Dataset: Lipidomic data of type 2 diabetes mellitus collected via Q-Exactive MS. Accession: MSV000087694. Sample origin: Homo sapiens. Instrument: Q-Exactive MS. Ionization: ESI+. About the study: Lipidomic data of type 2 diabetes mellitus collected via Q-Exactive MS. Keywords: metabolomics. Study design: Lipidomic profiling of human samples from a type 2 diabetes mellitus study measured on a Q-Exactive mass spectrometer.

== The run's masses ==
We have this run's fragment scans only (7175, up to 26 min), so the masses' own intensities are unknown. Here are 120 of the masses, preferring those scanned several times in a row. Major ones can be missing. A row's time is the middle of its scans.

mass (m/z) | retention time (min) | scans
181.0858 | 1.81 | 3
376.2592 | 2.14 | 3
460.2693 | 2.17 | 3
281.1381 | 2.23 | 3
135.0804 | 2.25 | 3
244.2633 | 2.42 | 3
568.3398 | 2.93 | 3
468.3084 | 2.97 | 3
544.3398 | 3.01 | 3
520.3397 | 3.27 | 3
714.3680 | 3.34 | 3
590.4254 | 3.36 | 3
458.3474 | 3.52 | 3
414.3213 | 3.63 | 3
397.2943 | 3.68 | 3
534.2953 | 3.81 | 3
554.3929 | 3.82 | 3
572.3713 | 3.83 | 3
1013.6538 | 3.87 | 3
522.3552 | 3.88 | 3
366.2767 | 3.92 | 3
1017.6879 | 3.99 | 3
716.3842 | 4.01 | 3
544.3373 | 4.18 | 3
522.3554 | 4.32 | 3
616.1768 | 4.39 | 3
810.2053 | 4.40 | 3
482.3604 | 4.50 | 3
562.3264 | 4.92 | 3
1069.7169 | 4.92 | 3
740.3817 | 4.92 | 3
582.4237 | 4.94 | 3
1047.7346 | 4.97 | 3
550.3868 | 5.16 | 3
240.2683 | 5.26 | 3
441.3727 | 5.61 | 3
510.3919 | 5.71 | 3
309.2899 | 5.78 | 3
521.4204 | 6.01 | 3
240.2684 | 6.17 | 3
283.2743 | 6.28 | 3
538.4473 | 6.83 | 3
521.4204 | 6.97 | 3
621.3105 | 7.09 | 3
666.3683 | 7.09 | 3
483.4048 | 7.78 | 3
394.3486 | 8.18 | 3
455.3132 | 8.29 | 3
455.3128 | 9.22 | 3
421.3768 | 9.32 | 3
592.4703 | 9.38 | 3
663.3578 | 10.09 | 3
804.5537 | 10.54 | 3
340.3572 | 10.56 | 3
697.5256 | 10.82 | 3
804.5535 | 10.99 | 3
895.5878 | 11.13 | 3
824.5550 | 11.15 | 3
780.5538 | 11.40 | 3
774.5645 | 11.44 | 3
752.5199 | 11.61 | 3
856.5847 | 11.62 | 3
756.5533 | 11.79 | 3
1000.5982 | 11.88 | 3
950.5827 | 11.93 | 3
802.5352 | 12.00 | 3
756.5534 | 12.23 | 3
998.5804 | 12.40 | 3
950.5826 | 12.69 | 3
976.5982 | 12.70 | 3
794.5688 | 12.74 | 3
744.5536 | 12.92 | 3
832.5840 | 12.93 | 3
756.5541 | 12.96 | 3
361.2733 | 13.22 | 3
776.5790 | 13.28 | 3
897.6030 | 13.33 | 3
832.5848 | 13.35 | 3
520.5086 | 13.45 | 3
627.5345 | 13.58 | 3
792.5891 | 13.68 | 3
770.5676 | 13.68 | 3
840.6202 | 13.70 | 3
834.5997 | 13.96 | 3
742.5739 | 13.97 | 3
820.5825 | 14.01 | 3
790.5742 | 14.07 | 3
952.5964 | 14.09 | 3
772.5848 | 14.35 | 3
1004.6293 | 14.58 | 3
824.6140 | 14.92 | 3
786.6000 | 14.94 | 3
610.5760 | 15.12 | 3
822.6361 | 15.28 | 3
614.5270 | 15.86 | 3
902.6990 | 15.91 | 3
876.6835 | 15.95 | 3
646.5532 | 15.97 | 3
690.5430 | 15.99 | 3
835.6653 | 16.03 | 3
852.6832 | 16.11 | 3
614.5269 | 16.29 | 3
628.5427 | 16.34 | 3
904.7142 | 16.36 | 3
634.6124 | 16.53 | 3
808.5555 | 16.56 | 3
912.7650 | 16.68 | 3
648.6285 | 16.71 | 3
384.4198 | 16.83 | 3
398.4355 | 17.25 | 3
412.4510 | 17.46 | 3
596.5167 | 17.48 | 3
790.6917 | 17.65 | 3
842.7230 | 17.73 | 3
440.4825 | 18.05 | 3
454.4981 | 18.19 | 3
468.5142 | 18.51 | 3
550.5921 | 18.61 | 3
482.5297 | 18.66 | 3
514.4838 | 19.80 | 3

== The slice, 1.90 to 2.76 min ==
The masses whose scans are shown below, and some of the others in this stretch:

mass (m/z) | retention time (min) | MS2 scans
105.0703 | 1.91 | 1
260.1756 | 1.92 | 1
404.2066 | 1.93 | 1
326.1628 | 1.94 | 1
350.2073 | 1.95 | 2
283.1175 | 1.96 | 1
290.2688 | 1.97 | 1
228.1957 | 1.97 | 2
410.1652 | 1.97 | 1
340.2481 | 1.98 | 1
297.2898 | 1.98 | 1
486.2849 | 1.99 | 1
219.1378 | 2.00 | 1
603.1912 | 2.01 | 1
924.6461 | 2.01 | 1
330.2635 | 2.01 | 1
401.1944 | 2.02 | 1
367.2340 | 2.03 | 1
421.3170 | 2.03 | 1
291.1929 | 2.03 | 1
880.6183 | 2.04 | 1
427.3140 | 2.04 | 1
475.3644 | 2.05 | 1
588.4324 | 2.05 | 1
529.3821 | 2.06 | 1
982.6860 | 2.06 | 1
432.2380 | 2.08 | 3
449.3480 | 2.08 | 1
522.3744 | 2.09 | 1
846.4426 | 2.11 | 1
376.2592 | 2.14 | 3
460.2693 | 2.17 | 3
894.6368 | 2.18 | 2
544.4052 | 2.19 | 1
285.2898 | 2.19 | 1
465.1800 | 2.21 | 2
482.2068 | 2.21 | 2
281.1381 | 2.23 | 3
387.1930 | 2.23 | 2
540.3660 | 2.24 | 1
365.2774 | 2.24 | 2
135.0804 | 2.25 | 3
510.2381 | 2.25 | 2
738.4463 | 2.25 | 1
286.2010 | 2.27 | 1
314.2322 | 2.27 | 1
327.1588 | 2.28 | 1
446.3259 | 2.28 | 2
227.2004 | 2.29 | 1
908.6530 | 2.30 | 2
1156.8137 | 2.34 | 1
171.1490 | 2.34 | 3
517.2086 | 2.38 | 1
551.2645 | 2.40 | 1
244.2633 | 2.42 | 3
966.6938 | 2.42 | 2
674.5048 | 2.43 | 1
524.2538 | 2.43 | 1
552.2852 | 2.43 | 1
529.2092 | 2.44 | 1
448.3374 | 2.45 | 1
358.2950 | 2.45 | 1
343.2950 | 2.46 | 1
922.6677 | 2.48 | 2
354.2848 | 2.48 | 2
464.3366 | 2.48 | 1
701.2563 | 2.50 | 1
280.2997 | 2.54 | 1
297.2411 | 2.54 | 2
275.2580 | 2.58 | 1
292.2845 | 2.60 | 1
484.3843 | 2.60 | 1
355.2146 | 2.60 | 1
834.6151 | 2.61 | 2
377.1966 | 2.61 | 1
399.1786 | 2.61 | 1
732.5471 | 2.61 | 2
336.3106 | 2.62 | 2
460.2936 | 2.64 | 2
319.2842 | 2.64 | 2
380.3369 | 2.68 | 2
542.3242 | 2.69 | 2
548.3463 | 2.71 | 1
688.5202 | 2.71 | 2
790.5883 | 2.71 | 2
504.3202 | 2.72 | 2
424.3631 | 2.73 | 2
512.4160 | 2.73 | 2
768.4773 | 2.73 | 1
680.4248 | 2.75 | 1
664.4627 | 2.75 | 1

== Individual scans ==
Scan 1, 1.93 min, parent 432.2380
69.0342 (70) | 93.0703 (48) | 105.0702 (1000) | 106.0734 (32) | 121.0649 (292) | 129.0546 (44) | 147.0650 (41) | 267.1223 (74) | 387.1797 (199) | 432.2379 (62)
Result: Tentative composition C24H34NO6+. Confidence 0.85.
Fragment ions: 69.0342 = C4H5O+; 93.0703 = C7H9+; 105.0702 = C8H9+; 121.0649 = C8H9O+; 129.0546 = C6H9O3+; 147.0650 = C6H11O4+; 432.2379 = precursor

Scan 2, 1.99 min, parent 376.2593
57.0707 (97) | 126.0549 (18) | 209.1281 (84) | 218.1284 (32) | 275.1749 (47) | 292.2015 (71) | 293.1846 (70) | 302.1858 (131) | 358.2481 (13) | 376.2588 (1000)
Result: Ion formula C21H34N3O3+; adduct and structure open.

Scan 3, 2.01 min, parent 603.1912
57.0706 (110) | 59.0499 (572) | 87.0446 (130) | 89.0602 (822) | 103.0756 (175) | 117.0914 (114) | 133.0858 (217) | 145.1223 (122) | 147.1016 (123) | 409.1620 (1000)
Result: Fragments with one fitting formula: 147.1016 C7H15O3+, 145.1223 C8H17O2+, 117.0914 C6H13O2+, 103.0756 C5H11O2+, 89.0602 C4H9O2+, 87.0446 C4H7O2+, 57.0706 C4H9+. Formula: undetermined. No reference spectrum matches.

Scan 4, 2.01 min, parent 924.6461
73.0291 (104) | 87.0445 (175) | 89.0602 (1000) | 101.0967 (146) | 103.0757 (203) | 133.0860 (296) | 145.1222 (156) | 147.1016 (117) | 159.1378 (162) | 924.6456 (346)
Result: Tentative composition C44H94NO18+. Confidence 0.59.
Fragment ions: 73.0291 = C3H5O2+; 87.0445 = C4H7O2+; 89.0602 = C4H9O2+; 101.0967 = C6H13O+; 103.0757 = C5H11O2+; 133.0860 = C6H13O3+; 145.1222 = C8H17O2+; 147.1016 = C7H15O3+; 159.1378 = C9H19O2+; 924.6456 = precursor

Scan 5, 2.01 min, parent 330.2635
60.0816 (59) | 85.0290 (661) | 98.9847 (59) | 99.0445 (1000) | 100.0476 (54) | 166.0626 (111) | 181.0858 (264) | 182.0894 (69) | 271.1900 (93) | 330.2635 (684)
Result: acylcarnitine; CAR 11:0; C18H35NO4; [M+H]+.
Fragment ions: 60.0816 = C3H10N+; 85.0290 = C4H5O2+; 99.0445 = C5H7O2+; 181.0858 = C10H13O3+; 330.2635 = precursor

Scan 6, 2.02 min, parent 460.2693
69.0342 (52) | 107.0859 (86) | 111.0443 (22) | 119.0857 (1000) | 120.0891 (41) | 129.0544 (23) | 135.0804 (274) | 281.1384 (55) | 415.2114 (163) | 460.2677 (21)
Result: Tentative formulas, best first: C26H38NO6+, score 0.87. If C26H38NO6+: assigned ions: 415.2114 C24H31O6+, 281.1384 C15H21O5+, 135.0804 C9H11O+, 119.0857 C9H11+, 107.0859 C8H11+, 69.0342 C4H5O+. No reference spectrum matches.

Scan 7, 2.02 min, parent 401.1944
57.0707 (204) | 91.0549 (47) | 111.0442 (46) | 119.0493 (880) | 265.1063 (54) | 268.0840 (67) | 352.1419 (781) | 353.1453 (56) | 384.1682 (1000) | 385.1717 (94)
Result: Reads as metal adduct ion. Confidence 0.53.

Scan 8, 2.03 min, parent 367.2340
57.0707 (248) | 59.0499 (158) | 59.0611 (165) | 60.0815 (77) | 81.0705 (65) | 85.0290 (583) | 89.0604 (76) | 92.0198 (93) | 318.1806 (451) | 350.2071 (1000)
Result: Tentative composition C18H31N4O4+.

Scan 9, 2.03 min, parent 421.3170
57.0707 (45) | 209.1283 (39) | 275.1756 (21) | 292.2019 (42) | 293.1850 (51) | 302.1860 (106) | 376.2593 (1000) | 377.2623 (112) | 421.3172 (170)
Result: Losses from the precursor: C2H7N to 376.2593. Tentative formulas, best first: C23H41N4O3+, score 0.33. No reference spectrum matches.

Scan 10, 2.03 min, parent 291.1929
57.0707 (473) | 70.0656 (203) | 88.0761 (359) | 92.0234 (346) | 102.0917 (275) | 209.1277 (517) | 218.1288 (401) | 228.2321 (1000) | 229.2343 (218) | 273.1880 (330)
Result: Fragments with one fitting formula: 102.0917 C5H12NO+, 88.0761 C4H10NO+, 70.0656 C4H8N+. Formula: undetermined. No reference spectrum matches.

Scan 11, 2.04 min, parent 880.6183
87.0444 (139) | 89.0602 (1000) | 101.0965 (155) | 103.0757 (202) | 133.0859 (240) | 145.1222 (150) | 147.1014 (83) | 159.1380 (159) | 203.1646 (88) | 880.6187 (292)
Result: Fragments with one fitting formula: 159.1380 C9H19O2+, 145.1222 C8H17O2+, 133.0859 C6H13O3+, 103.0757 C5H11O2+, 101.0965 C6H13O+, 89.0602 C4H9O2+, 87.0444 C4H7O2+. Formula: undetermined. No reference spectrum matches.

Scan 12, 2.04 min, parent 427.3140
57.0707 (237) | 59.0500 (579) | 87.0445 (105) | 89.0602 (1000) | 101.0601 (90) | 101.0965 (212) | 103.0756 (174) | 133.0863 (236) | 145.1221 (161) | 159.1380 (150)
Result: Fragments with one fitting formula: 159.1380 C9H19O2+, 133.0863 C6H13O3+, 103.0756 C5H11O2+, 101.0965 C6H13O+, 101.0601 C5H9O2+, 89.0602 C4H9O2+, 87.0445 C4H7O2+. Formula: undetermined. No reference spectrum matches.

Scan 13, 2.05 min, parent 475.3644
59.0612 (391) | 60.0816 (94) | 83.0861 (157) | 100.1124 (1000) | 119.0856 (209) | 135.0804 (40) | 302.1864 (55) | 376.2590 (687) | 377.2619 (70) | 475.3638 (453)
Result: Fragments with one fitting formula: 119.0856 C9H11+, 100.1124 C6H14N+, 83.0861 C6H11+. Formula: undetermined. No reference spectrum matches.

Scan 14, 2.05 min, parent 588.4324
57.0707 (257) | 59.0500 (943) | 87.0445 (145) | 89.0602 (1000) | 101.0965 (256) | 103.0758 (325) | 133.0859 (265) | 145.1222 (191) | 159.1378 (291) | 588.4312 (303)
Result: C28H62NO11+; most likely C28H58O11 as [M+NH4]+. No structure assigned. Confidence 0.81. Likely class: Organooxygen compounds.
Chance of each structure for C28H58O11 [M+NH4]+: CCCCOCCOCCOCCOCCOCCOCCOCCOCCOCCOCCOCCCC: 22%; none of these: 78%
Fragment ions: 57.0707 = C4H9+; 59.0500 = C3H7O+; 87.0445 = C4H7O2+; 89.0602 = C4H9O2+; 101.0965 = C6H13O+; 103.0758 = C5H11O2+; 133.0859 = C6H13O3+; 145.1222 = C8H17O2+; 159.1378 = C9H19O2+; 588.4312 = precursor

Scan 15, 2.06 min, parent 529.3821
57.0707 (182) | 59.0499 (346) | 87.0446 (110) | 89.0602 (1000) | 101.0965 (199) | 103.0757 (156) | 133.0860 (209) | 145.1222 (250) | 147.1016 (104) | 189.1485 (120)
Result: Fragments with one fitting formula: 147.1016 C7H15O3+, 133.0860 C6H13O3+, 103.0757 C5H11O2+, 101.0965 C6H13O+, 89.0602 C4H9O2+, 87.0446 C4H7O2+. Formula: undetermined. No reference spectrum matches.

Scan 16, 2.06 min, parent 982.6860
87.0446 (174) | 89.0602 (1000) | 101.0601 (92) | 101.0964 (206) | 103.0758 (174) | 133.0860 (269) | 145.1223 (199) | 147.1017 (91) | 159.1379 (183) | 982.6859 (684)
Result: Fragments with one fitting formula: 147.1017 C7H15O3+, 145.1223 C8H17O2+, 133.0860 C6H13O3+, 103.0758 C5H11O2+, 101.0964 C6H13O+, 101.0601 C5H9O2+, 89.0602 C4H9O2+, 87.0446 C4H7O2+. Formula: undetermined. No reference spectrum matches.

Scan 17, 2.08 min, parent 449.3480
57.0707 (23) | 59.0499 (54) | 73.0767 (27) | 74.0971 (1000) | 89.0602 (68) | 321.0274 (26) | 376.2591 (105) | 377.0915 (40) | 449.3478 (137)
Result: Fragments with one fitting formula: 89.0602 C4H9O2+, 74.0971 C4H12N+. Tentative formulas, best first: C25H45N4O3+, score 0.35. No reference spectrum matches.

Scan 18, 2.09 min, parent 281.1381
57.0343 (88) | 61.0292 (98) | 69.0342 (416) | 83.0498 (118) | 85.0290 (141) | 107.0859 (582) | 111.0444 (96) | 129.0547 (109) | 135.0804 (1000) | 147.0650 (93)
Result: Ion formula C15H21O5+; adduct and structure open. Confidence 1.00.
Chance of each structure for C15H22O6 [M+H-H2O]+: Cc1ccc(C2OC(CO)C(O)C(C(O)CO)O2)cc1C: 27%; Cc1ccc(C2OCC(O)C(C(O)C(O)CO)O2)cc1C: 9%; Cc1ccc(C2OCC(O)C(C(O)C(O)CO)O2)c(C)c1: 7%; none of these: 57%
Fragment ions: 57.0343 = C3H5O+; 61.0292 = C2H5O2+; 69.0342 = C4H5O+; 83.0498 = C5H7O+ loss of C10H14O4; 85.0290 = C4H5O2+ loss of C11H16O3; 107.0859 = C8H11+ loss of C7H10O5; 111.0444 = C6H7O2+ loss of C9H14O3; 129.0547 = C6H9O3+ loss of C9H12O2; 135.0804 = C9H11O+ loss of C6H10O4; 147.0650 = C6H11O4+ loss of C9H10O

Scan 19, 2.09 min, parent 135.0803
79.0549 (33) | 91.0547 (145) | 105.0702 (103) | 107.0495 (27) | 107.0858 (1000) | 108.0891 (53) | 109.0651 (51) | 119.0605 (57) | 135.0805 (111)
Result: Ion formula C9H11O+; adduct and structure open. Confidence 1.00.
Fragment ions: 91.0547 = C7H7+ loss of C2H4O; 105.0702 = C8H9+ loss of CH2O; 107.0858 = C8H11+ loss of CO; 109.0651 = C7H9O+ loss of C2H2; 135.0805 = precursor

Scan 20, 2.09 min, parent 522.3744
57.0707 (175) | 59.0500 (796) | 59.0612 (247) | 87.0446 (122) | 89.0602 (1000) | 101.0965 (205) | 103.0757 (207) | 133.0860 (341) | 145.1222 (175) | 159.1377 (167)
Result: Fragments with one fitting formula: 133.0860 C6H13O3+, 103.0757 C5H11O2+, 101.0965 C6H13O+, 89.0602 C4H9O2+, 87.0446 C4H7O2+. Formula: undetermined. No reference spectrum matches.

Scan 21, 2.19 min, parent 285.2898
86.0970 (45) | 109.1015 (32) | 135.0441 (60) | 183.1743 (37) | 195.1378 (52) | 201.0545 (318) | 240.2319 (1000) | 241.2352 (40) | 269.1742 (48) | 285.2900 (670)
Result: Ion formula C17H37N2O+; adduct and structure open.

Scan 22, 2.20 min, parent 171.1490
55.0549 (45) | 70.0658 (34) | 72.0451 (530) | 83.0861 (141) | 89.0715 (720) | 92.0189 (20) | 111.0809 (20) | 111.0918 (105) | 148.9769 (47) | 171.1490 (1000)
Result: C9H19N2O+; most likely C9H18N2O as [M+H]+. No structure assigned. Confidence 0.91.
Chance of each structure for C9H18N2O [M+H]+: 3-Cyclohexyl-1,1-dimethylurea, CN(C)C(=O)NC1CCCCC1: 28%; none of these: 72%
Fragment ions: 55.0549 = C4H7+ loss of C5H12N2O; 70.0658 = C4H8N+ loss of C5H11NO; 72.0451 = C3H6NO+ loss of C6H13N; 83.0861 = C6H11+ loss of C3H8N2O; 89.0715 = C3H9N2O+ loss of C6H10; 111.0918 = C6H11N2+ loss of C3H8O; 171.1490 = precursor

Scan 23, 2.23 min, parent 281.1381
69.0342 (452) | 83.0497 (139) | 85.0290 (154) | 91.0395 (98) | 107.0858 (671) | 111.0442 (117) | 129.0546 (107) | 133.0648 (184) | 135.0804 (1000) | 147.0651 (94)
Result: Ion formula C15H21O5+; adduct and structure open. Confidence 0.99.
Fragment ions: 69.0342 = C4H5O+; 83.0497 = C5H7O+ loss of C10H14O4; 85.0290 = C4H5O2+ loss of C11H16O3; 91.0395 = C3H7O3+ loss of C12H14O2; 107.0858 = C8H11+ loss of C7H10O5; 111.0442 = C6H7O2+ loss of C9H14O3; 129.0546 = C6H9O3+ loss of C9H12O2; 133.0648 = C9H9O+ loss of C6H12O4; 135.0804 = C9H11O+ loss of C6H10O4; 147.0651 = C6H11O4+ loss of C9H10O

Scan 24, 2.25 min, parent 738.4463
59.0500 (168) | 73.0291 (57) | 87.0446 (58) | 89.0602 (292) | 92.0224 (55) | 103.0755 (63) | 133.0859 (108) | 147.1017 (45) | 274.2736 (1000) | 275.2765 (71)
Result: Fragments with one fitting formula: 133.0859 C6H13O3+, 103.0755 C5H11O2+, 89.0602 C4H9O2+, 87.0446 C4H7O2+, 73.0291 C3H5O2+. Formula: undetermined. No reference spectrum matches.

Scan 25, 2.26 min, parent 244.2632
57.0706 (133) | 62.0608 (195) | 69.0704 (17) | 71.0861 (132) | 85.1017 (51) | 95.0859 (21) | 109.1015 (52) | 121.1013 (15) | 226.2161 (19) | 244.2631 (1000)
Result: C15H34NO+; most likely C15H33NO as [M+H]+. No structure assigned. Confidence 0.95.
Chance of each structure for C15H33NO [M+H]+: 2-(tridecan-2-ylamino)ethanol, CCCCCCCCCCCC(C)NCCO: 15%; none of these: 85%
Fragment ions: 57.0706 = C4H9+ loss of C11H25NO; 62.0608 = C2H8NO+ loss of C13H26; 69.0704 = C5H9+; 71.0861 = C5H11+ loss of C10H23NO; 85.1017 = C6H13+ loss of C9H21NO; 95.0859 = C7H11+; 109.1015 = C8H13+; 244.2631 = precursor

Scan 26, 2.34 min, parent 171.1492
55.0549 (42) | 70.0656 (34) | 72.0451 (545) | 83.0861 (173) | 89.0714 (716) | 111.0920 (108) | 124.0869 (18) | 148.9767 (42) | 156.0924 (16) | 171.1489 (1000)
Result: C9H19N2O+; most likely C9H18N2O as [M+H]+. No structure assigned. Confidence 0.91.
Chance of each structure for C9H18N2O [M+H]+: 3-Cyclohexyl-1,1-dimethylurea, CN(C)C(=O)NC1CCCCC1: 28%; none of these: 72%
Fragment ions: 55.0549 = C4H7+ loss of C5H12N2O; 70.0656 = C4H8N+ loss of C5H11NO; 72.0451 = C3H6NO+ loss of C6H13N; 83.0861 = C6H11+ loss of C3H8N2O; 89.0714 = C3H9N2O+ loss of C6H10; 111.0920 = C6H11N2+ loss of C3H8O; 171.1489 = precursor

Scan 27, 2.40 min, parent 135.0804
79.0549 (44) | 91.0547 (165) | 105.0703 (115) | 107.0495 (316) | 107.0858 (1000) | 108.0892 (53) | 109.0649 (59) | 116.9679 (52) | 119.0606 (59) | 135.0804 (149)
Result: Ion formula C9H11O+; adduct and structure open. Confidence 1.00. Likely class: Benzene and substituted derivatives.
Fragment ions: 79.0549 = C6H7+ loss of C3H4O; 91.0547 = C7H7+ loss of C2H4O; 105.0703 = C8H9+ loss of CH2O; 107.0495 = C7H7O+ loss of C2H4; 107.0858 = C8H11+ loss of CO; 109.0649 = C7H9O+ loss of C2H2; 135.0804 = precursor

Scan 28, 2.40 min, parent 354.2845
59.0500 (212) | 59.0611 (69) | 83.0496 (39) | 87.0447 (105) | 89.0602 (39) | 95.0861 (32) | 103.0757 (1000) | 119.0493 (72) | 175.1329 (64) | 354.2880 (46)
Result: C17H40NO6+; most likely C17H36O6 as [M+NH4]+. No structure assigned. Confidence 0.93. Likely class: Organooxygen compounds.
Chance of each structure for C17H36O6 [M+NH4]+: CCCCOCCOCCOCOCCOCCOCCCC: 41%; none of these: 59%
Fragment ions: 59.0500 = C3H7O+; 87.0447 = C4H7O2+; 103.0757 = C5H11O2+; 119.0493 = C8H7O+; 175.1329 = C9H19O3+; 354.2880 = precursor

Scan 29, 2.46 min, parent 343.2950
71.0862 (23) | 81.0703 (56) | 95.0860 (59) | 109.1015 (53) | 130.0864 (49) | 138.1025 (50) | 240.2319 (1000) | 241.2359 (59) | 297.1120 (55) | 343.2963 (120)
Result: Ion formula C19H39N2O3+; adduct and structure open.

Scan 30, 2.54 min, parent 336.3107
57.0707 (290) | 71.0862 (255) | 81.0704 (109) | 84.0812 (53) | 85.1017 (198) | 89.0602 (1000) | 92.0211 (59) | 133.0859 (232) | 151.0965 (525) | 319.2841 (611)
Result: Likely Triethylene Glycol Monododecyl Ether, CCCCCCCCCCCCOCCOCCOCCO or a close isomer (C18H38O4, [M+NH4]+). Confidence 0.78. Likely class: Organooxygen compounds.
Fragment ions: 57.0707 = C4H9+; 71.0862 = C5H11+; 81.0704 = C6H9+; 85.1017 = C6H13+; 151.0965 = C6H15O4+ loss of C12H27N

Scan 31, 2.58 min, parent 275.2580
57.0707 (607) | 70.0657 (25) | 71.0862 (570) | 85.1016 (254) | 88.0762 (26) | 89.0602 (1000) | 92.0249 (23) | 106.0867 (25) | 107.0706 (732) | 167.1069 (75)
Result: Tentatively 2-(2-dodecoxyethoxy)ethanol, CCCCCCCCCCCCOCCOCCO or a related isomer (C16H34O3, [M+H]+). Confidence 0.51. Likely class: Organooxygen compounds.
Chance of each structure for C16H34O3 [M+H]+: 2-(2-dodecoxyethoxy)ethanol, CCCCCCCCCCCCOCCOCCO: 45%; none of these: 55%
Fragment ions: 57.0707 = C4H9+; 71.0862 = C5H11+; 85.1016 = C6H13+ loss of C10H22O3; 107.0706 = C4H11O3+ loss of C12H24

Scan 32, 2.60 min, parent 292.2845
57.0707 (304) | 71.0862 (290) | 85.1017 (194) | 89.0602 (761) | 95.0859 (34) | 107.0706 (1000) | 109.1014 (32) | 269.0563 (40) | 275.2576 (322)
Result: Appears at about the same time as scan 31, and together they fit one molecule, C16H34O3, as [M+H]+ there and [M+NH4]+ here. Tentatively 2-(2-dodecoxyethoxy)ethanol, CCCCCCCCCCCCOCCOCCO or a related isomer (C16H34O3, [M+NH4]+). Confidence 0.56. Likely class: Organooxygen compounds.
Fragment ions: 57.0707 = C4H9+; 71.0862 = C5H11+; 85.1017 = C6H13+; 107.0706 = C4H11O3+ loss of C12H27N

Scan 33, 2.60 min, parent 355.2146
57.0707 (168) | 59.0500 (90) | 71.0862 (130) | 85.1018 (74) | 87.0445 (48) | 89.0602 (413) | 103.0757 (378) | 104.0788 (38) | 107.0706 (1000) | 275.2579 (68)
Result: Likely 2-(2-dodecoxyethoxy)ethyl hydrogen sulfate, CCCCCCCCCCCCOCCOCCOS(=O)(=O)O or a close isomer (C16H34O6S, [M+H]+). Confidence 0.70.
Fragment ions: 57.0707 = C4H9+; 59.0500 = C3H7O+; 71.0862 = C5H11+; 85.1018 = C6H13+; 87.0445 = C4H7O2+; 89.0602 = C4H9O2+; 103.0757 = C5H11O2+; 107.0706 = C4H11O3+; 275.2579 = C16H35O3+ loss of SO3

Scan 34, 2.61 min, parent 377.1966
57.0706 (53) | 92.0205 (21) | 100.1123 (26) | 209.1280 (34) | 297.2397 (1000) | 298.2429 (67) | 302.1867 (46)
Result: Comes out with scan 33, and together they fit one molecule, C16H34O6S, as [M+H]+ there and [M+Na]+ here. So this ion is probably C16H34NaO6S+.

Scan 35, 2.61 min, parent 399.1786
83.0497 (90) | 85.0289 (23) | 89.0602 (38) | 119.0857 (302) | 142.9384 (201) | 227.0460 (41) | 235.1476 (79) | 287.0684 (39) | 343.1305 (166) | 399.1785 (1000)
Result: Elutes with scan 33, and together they fit one molecule, C16H34O6S, as [M+H]+ there and [M+2Na-H]+ here. From this scan alone: Fragments with one fitting formula: 119.0857 C9H11+, 89.0602 C4H9O2+, 85.0289 C4H5O2+, 83.0497 C5H7O+. Formula: undetermined. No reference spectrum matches.

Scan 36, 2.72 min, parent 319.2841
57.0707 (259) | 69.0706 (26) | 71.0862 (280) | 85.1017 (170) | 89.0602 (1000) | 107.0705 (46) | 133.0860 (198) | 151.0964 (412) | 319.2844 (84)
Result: Appears at about the same time as scan 30, and together they fit one molecule, C18H38O4, as [M+NH4]+ there and [M+H]+ here. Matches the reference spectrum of Triethylene Glycol Monododecyl Ether. Formula C18H38O4, ion [M+H]+, structure CCCCCCCCCCCCOCCOCCOCCO. The spectrum does not place double bonds or branches.
Fragment ions: 57.0707 = C4H9+; 71.0862 = C5H11+; 85.1017 = C6H13+; 107.0705 = C4H11O3+; 151.0964 = C6H15O4+ loss of C12H24; 319.2844 = precursor

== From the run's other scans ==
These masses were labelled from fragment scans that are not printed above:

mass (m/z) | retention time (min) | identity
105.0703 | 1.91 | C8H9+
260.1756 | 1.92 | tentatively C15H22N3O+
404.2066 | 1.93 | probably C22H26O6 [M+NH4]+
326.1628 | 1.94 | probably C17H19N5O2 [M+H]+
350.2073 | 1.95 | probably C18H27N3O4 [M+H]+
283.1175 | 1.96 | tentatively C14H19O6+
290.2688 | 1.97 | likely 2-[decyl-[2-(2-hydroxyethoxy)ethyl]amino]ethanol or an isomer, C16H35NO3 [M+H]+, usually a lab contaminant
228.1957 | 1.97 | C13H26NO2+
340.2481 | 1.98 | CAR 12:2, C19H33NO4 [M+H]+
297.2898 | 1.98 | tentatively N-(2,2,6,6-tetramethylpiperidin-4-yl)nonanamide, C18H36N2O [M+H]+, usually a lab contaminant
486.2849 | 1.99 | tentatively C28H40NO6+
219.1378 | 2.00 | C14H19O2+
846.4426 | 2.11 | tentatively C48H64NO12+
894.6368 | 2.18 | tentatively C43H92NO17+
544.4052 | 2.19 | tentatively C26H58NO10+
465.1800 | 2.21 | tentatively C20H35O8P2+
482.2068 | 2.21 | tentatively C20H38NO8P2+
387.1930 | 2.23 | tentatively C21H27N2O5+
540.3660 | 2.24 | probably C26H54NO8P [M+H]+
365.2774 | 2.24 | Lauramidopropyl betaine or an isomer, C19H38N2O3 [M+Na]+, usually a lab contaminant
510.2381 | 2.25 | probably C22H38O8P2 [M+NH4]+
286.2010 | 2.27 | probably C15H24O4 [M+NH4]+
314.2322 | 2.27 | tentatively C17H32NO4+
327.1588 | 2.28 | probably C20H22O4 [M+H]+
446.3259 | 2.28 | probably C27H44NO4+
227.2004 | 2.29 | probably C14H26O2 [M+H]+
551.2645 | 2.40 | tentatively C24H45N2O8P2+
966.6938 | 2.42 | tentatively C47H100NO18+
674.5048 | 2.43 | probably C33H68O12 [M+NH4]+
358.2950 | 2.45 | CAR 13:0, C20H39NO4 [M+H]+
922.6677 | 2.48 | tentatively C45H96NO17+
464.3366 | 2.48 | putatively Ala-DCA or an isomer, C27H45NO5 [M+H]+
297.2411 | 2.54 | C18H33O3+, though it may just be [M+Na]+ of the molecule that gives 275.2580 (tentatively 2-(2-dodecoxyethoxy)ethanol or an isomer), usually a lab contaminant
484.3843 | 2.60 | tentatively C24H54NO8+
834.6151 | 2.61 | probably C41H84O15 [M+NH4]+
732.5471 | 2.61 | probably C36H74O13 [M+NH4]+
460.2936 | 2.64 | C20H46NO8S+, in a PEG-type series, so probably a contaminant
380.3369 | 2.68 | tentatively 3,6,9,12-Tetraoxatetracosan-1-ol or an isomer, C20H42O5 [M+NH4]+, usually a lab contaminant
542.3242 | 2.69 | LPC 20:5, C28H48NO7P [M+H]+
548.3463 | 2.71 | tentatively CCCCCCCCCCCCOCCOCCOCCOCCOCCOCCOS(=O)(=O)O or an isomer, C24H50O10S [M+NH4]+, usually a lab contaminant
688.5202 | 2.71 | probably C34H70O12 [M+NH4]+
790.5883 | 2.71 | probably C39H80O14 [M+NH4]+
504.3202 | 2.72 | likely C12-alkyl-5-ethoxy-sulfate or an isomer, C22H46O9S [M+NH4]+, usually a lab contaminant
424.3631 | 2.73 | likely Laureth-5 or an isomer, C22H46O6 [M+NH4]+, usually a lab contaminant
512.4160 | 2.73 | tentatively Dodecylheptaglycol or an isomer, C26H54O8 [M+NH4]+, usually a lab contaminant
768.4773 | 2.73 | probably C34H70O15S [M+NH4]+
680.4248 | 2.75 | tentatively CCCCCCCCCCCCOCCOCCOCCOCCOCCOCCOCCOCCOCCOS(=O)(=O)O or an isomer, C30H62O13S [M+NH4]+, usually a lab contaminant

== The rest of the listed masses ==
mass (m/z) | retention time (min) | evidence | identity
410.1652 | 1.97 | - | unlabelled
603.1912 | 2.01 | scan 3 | unlabelled
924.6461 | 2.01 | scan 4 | tentatively C44H94NO18+
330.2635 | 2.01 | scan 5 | CAR 11:0, C18H35NO4 [M+H]+
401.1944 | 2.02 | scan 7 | probably a metal adduct ion
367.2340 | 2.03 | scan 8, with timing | probably [M+NH4]+ of the molecule that gives 350.2073 (C18H27N3O4)
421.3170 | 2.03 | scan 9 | unlabelled
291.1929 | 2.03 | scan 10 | unlabelled
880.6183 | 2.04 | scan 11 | unlabelled
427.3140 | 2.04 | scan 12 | unlabelled
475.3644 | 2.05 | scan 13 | unlabelled
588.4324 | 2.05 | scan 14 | probably C28H58O11 [M+NH4]+
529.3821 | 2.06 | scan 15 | unlabelled
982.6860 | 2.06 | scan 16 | unlabelled
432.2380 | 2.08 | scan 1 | tentatively C24H34NO6+
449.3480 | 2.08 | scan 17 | unlabelled
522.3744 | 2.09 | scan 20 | unlabelled
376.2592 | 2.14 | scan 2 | probably C21H34N3O3+
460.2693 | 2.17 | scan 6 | unlabelled
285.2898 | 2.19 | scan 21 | probably C17H37N2O+
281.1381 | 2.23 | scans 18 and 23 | C15H21O5+
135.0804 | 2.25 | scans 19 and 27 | C9H11O+
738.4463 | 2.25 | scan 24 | unlabelled
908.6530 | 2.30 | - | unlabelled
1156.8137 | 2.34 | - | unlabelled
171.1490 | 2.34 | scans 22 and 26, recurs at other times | probably C9H18N2O [M+H]+ (perhaps background, or a peak's tail)
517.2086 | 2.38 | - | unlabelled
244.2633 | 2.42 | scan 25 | probably C15H33NO [M+H]+
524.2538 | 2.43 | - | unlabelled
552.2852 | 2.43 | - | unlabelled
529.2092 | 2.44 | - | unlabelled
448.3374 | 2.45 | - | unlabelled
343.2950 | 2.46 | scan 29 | probably C19H39N2O3+
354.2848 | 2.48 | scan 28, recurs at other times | probably C17H36O6 [M+NH4]+ (perhaps background, or a peak's tail)
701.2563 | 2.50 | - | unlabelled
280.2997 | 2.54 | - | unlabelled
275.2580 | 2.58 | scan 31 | tentatively 2-(2-dodecoxyethoxy)ethanol or an isomer, C16H34O3 [M+H]+, usually a lab contaminant
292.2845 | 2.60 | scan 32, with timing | probably [M+NH4]+ of the molecule that gives 275.2580 (tentatively 2-(2-dodecoxyethoxy)ethanol or an isomer), usually a lab contaminant
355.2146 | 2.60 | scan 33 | likely 2-(2-dodecoxyethoxy)ethyl hydrogen sulfate or an isomer, C16H34O6S [M+H]+, usually a lab contaminant
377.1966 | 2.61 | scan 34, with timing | probably [M+Na]+ of the molecule that gives 355.2146 (likely 2-(2-dodecoxyethoxy)ethyl hydrogen sulfate or an isomer), usually a lab contaminant
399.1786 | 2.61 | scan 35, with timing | probably [M+2Na-H]+ of the molecule that gives 355.2146 (likely 2-(2-dodecoxyethoxy)ethyl hydrogen sulfate or an isomer), usually a lab contaminant
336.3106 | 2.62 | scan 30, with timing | probably [M+NH4]+ of the molecule that gives 319.2842 (putatively Triethylene Glycol Monododecyl Ether or an isomer), usually a lab contaminant
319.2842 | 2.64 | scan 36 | putatively Triethylene Glycol Monododecyl Ether or an isomer, C18H38O4 [M+H]+, usually a lab contaminant
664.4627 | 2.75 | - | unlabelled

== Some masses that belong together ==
- At 1.95 min, 2 masses probably come from one molecule, C18H27N3O4: 350.2073 [M+H]+ and 367.2340 [M+NH4]+.
- At 2.58 min, 2 masses probably come from one molecule, tentatively 2-(2-dodecoxyethoxy)ethanol or an isomer (C16H34O3), usually a lab contaminant: 275.2580 [M+H]+ and 292.2845 [M+NH4]+.
- At 2.60 min, 3 masses probably come from one molecule, likely 2-(2-dodecoxyethoxy)ethyl hydrogen sulfate or an isomer (C16H34O6S), usually a lab contaminant: 355.2146 [M+H]+, 377.1966 [M+Na]+ and 399.1786 [M+2Na-H]+.
- At 2.64 min, 2 masses probably come from one molecule, putatively Triethylene Glycol Monododecyl Ether or an isomer (C18H38O4), usually a lab contaminant: 319.2842 [M+H]+ and 336.3106 [M+NH4]+.